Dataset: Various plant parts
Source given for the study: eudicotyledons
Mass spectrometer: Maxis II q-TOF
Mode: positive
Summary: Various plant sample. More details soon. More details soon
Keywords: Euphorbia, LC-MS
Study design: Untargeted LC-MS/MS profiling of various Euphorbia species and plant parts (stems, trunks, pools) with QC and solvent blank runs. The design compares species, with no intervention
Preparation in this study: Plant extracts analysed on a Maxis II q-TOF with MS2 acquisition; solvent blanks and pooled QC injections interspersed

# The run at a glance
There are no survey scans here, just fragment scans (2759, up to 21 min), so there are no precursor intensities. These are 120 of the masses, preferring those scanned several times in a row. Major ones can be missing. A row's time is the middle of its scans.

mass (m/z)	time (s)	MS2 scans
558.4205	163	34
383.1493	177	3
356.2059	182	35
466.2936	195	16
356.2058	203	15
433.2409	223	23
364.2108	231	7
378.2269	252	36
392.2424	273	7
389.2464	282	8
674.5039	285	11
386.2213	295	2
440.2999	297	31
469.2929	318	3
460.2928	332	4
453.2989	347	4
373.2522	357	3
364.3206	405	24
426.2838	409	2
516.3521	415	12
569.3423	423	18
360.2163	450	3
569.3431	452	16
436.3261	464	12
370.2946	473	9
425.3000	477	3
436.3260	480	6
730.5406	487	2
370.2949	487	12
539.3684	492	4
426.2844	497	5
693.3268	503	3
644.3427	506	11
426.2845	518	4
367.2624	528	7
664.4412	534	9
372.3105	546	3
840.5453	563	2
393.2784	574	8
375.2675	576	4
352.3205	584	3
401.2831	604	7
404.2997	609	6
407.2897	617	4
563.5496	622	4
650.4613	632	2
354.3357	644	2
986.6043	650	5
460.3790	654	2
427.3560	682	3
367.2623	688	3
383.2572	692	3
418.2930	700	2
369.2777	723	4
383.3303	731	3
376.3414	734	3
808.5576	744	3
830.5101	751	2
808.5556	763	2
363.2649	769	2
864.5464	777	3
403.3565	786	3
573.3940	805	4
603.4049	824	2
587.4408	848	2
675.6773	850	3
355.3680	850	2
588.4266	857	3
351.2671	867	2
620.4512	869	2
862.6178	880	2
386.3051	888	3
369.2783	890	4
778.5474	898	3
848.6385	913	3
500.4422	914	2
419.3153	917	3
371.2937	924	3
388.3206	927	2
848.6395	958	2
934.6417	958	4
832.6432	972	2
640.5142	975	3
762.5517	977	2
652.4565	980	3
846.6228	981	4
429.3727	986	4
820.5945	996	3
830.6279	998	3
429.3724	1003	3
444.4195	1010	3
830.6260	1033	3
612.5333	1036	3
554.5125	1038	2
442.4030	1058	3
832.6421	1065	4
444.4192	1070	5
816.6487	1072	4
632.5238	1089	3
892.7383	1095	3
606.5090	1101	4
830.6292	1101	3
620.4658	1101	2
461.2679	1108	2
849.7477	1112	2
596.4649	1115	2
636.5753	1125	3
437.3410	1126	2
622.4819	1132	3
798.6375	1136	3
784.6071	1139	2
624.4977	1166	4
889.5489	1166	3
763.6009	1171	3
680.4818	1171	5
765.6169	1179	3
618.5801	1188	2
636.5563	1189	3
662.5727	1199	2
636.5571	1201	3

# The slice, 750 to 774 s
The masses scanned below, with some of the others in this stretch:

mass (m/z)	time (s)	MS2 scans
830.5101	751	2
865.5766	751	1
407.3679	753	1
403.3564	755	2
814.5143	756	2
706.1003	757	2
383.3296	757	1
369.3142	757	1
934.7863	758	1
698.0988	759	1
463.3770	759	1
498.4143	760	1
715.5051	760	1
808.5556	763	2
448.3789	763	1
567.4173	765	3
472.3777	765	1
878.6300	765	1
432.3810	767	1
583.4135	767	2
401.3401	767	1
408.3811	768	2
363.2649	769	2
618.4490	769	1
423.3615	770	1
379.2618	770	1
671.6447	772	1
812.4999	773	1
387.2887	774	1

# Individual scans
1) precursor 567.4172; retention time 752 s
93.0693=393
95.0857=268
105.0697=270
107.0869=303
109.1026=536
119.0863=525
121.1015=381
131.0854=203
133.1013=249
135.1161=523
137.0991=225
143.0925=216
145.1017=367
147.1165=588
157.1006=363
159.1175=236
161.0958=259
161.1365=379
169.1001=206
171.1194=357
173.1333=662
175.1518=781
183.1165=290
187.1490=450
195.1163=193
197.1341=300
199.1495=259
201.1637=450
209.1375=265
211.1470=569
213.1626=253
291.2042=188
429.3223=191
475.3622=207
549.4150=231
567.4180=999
Ion formula C40H55O2+; adduct and structure open.

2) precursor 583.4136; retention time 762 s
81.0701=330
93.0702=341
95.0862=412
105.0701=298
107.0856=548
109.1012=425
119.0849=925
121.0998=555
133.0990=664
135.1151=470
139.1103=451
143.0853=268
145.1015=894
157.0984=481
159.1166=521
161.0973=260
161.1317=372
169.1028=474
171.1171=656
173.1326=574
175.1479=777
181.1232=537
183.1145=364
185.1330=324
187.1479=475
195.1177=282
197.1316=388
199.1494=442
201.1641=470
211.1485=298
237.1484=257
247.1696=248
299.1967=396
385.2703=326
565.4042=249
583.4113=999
Ion C40H55O3+, likely [M+H]+ of C40H54O3; structure open. Likely class: Prenol lipids. A better scan would help confirm this.
Peak assignments: m/z 583.4113 precursor; m/z 565.4042 C40H53O2+ (loss of H2O); m/z 237.1484 C14H21O3+; m/z 197.1316 C15H17+; m/z 187.1479 C14H19+; m/z 171.1171 C13H15+; m/z 159.1166 C12H15+; m/z 145.1015 C11H13+; m/z 143.0853 C11H11+; m/z 139.1103 C9H15O+; m/z 119.0849 C9H11+; m/z 109.1012 C8H13+; m/z 107.0856 C8H11+; m/z 105.0701 C8H9+; m/z 93.0702 C7H9+; m/z 81.0701 C6H9+

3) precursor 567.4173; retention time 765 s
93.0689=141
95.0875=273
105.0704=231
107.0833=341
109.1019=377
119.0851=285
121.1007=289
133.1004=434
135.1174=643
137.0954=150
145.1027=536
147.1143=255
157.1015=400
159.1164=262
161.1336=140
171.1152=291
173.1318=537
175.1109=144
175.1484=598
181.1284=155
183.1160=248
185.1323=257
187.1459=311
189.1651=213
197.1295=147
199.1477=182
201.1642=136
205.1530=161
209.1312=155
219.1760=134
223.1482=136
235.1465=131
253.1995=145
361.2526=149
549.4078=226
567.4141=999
Mass differences fit H2O to 549.4078. By mass alone: 159.1164 C12H15+, 119.0851 C9H11+, 93.0689 C7H9+. Formula: undetermined. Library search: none.

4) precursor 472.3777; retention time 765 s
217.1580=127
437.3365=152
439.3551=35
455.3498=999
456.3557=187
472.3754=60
Ion C30H50NO3+, likely [M+NH4]+ of C30H46O3; structure open.
Peak assignments: m/z 472.3754 precursor; m/z 455.3498 C30H47O3+ (loss of NH3); m/z 217.1580 C15H21O+

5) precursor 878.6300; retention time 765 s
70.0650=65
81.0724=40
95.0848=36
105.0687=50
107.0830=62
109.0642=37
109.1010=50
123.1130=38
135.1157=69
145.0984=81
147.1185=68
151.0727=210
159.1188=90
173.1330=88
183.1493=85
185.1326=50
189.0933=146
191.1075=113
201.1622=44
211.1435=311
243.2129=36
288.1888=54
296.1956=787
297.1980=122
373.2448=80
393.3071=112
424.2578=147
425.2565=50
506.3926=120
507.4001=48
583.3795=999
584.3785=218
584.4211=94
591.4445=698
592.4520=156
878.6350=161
By mass alone: 109.1010 C8H13+, 70.0650 C4H8N+. Formula: undetermined. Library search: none.

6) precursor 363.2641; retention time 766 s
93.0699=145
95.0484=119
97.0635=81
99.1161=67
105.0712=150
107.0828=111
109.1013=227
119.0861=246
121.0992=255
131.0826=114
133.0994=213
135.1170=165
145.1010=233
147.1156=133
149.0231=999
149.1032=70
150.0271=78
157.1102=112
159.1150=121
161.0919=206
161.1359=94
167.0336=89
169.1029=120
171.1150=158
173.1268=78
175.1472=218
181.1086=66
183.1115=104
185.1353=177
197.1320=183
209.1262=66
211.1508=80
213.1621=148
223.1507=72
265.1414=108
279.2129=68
By mass alone: 161.0919 C6H13N2O3+, 145.1010 C11H13+, 109.1013 C8H13+, 99.1161 C7H15+, 93.0699 C7H9+. Tentative formulas, best first: C19H40O4P+, score 0.21; C21H35N2O3+, score 0.13. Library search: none.

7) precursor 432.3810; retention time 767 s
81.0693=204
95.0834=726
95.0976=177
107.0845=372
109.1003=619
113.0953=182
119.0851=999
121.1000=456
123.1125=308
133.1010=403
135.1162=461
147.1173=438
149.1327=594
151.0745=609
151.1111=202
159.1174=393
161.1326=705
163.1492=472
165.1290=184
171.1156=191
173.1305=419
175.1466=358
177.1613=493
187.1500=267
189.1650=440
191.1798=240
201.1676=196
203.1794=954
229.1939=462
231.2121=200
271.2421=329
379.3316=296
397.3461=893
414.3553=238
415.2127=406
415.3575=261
Ion formula probably C28H50NO2+.
Peak assignments: m/z 415.3575 C28H47O2+ (loss of NH3); m/z 397.3461 C28H45O+ (loss of H2O + NH3); m/z 271.2421 C20H31+; m/z 229.1939 C17H25+; m/z 203.1794 C15H23+; m/z 171.1156 C13H15+; m/z 151.1111 C10H15O+; m/z 151.0745 C9H11O2+; m/z 119.0851 C9H11+; m/z 113.0953 C7H13O+; m/z 109.1003 C8H13+; m/z 107.0845 C8H11+; m/z 81.0693 C6H9+

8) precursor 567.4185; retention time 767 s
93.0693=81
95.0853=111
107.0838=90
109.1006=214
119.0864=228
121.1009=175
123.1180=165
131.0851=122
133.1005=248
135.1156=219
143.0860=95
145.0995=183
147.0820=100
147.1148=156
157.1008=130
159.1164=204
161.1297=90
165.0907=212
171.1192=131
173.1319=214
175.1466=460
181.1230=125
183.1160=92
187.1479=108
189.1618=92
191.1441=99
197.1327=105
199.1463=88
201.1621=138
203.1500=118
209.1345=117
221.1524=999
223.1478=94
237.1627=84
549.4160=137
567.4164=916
Ion C40H55O2+, likely [M+H]+ of C40H54O2; structure open.
Peak assignments: m/z 567.4164 precursor; m/z 237.1627 C18H21+; m/z 223.1478 C17H19+; m/z 221.1524 C14H21O2+; m/z 201.1621 C15H21+; m/z 197.1327 C15H17+; m/z 187.1479 C14H19+; m/z 183.1160 C14H15+; m/z 165.0907 C10H13O2+; m/z 159.1164 C12H15+; m/z 157.1008 C12H13+; m/z 143.0860 C11H11+; m/z 131.0851 C10H11+; m/z 109.1006 C8H13+; m/z 95.0853 C7H11+; m/z 93.0693 C7H9+

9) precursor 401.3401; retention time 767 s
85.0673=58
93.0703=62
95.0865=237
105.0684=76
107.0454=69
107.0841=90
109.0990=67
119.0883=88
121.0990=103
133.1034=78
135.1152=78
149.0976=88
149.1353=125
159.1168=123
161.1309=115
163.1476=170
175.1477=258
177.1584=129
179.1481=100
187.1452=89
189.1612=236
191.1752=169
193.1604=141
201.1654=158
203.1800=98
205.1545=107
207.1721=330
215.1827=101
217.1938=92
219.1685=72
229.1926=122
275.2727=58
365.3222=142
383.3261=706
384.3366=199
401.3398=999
Ion formula C27H45O2+; adduct and structure open.

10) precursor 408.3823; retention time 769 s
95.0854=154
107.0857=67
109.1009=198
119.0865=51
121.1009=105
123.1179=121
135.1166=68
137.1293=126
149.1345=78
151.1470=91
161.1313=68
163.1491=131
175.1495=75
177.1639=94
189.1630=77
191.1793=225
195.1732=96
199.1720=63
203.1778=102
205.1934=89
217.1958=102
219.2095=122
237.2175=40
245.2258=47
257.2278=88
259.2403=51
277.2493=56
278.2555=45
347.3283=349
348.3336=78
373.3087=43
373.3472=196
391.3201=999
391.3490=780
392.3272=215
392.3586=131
Ion formula C26H50NO2+; adduct and structure open. A better scan would help confirm this. Some main peaks are unassigned, so the spectrum may be mixed.

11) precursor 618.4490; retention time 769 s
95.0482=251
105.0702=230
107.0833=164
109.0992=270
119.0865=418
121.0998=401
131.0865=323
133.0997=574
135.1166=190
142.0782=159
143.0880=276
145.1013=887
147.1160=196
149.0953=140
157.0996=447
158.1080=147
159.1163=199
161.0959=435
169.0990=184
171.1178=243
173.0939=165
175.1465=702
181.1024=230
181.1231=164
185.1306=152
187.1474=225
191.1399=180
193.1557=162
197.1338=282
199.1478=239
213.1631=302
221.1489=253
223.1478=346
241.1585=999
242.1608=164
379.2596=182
Ion formula C40H60NO4+; adduct and structure open. Another ion of the same compound would help confirm this.
Peak assignments: m/z 241.1585 C17H21O+; m/z 223.1478 C17H19+; m/z 213.1631 C16H21+; m/z 199.1478 C15H19+; m/z 187.1474 C14H19+; m/z 161.0959 C11H13O+; m/z 159.1163 C12H15+; m/z 158.1080 C12H14+•; m/z 149.0953 C10H13O+; m/z 145.1013 C11H13+; m/z 105.0702 C8H9+; m/z 95.0482 C6H7O+

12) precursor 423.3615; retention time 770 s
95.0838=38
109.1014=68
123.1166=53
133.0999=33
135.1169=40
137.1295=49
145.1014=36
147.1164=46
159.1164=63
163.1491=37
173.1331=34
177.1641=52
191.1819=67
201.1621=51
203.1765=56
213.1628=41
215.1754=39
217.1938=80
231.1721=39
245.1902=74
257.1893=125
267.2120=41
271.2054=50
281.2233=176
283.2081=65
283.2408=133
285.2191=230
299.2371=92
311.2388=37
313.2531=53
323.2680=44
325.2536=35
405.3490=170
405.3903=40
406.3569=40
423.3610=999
Ion formula probably C30H47O+.
Peak assignments: m/z 423.3610 precursor; m/z 406.3569 C30H46+•; m/z 405.3490 C30H45+ (loss of H2O); m/z 299.2371 C21H31O+; m/z 285.2191 C20H29O+; m/z 283.2408 C21H31+; m/z 271.2054 C19H27O+; m/z 257.1893 C18H25O+; m/z 245.1902 C17H25O+; m/z 217.1938 C16H25+; m/z 213.1628 C16H21+; m/z 201.1621 C15H21+; m/z 177.1641 C13H21+; m/z 159.1164 C12H15+; m/z 145.1014 C11H13+; m/z 109.1014 C8H13+

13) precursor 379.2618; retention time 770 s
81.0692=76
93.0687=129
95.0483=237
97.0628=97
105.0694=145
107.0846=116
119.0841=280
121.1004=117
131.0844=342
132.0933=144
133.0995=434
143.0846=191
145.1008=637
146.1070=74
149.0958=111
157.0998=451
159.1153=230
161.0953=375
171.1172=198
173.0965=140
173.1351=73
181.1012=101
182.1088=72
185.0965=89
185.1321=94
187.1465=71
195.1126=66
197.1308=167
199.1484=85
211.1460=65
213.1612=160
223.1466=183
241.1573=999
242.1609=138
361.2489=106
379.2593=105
Ion formula C26H35O2+; adduct and structure open.
Peak assignments: m/z 379.2593 precursor; m/z 241.1573 C17H21O+; m/z 223.1466 C17H19+; m/z 199.1484 C15H19+; m/z 197.1308 C15H17+; m/z 187.1465 C14H19+; m/z 185.1321 C14H17+; m/z 181.1012 C14H13+; m/z 161.0953 C11H13O+; m/z 159.1153 C12H15+; m/z 157.0998 C12H13+; m/z 149.0958 C10H13O+; m/z 145.1008 C11H13+; m/z 143.0846 C11H11+; m/z 132.0933 C10H12+•; m/z 131.0844 C10H11+; m/z 107.0846 C8H11+; m/z 105.0694 C8H9+; m/z 95.0483 C6H7O+; m/z 93.0687 C7H9+; m/z 81.0692 C6H9+

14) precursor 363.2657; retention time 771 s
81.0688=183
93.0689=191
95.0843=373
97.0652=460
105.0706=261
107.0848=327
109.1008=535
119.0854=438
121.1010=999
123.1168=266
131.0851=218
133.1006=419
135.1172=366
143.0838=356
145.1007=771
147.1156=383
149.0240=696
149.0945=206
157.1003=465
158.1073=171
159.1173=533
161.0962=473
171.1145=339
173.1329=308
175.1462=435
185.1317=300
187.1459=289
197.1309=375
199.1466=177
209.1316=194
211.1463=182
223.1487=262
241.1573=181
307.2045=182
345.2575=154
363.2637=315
Ion formula probably C26H35O+. May be an in-source fragment.
Peak assignments: m/z 363.2637 precursor; m/z 345.2575 C26H33+ (loss of H2O); m/z 307.2045 C22H27O+ (loss of C4H8); m/z 241.1573 C17H21O+; m/z 209.1316 C16H17+; m/z 199.1466 C15H19+; m/z 197.1309 C15H17+; m/z 185.1317 C14H17+; m/z 161.0962 C11H13O+; m/z 157.1003 C12H13+; m/z 145.1007 C11H13+; m/z 131.0851 C10H11+; m/z 119.0854 C9H11+; m/z 109.1008 C8H13+; m/z 107.0848 C8H11+; m/z 97.0652 C6H9O+; m/z 95.0843 C7H11+; m/z 93.0689 C7H9+; m/z 81.0688 C6H9+

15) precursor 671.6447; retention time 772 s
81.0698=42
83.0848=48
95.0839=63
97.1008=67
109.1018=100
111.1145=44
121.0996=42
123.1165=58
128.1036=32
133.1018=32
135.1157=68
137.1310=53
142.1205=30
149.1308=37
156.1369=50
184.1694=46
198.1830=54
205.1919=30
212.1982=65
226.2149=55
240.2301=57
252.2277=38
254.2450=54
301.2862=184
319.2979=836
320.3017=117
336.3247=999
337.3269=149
Possibly a dimer of the ion at 336.3247. By mass alone: 97.1008 C7H13+. Tentative formulas, best first: C44H83N2O2+, score 0.31. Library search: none.

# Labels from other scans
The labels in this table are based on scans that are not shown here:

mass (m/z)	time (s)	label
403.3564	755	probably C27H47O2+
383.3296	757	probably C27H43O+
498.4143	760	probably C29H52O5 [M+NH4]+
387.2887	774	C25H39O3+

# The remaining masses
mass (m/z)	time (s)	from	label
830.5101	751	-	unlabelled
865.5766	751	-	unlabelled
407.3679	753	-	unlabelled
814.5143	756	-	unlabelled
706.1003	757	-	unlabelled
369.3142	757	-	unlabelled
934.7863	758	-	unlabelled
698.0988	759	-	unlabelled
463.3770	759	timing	probably [M+H-H2O]+ of the molecule that gives 498.4143 (C29H52O5)
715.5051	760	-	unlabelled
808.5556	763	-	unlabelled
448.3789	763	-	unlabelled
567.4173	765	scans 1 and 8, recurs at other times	probably C40H54O2 [M+H]+ (perhaps background, or a peak's tail)
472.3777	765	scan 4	probably C30H46O3 [M+NH4]+
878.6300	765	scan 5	unlabelled
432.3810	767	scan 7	tentatively C28H50NO2+
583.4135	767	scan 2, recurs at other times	probably C40H54O3 [M+H]+ (perhaps background, or a peak's tail)
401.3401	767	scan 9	probably C27H45O2+
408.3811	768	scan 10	probably C26H50NO2+ (the spectrum may be mixed)
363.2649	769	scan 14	tentatively C26H35O+
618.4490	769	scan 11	probably C40H60NO4+
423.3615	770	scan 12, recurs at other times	tentatively C30H47O+ (perhaps background, or a peak's tail)
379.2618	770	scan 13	C26H35O2+
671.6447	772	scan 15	unlabelled
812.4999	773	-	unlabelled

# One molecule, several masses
- At 760 s, 2 masses probably come from one molecule, C29H52O5: 498.4143 [M+NH4]+ and 463.3770 [M+H-H2O]+.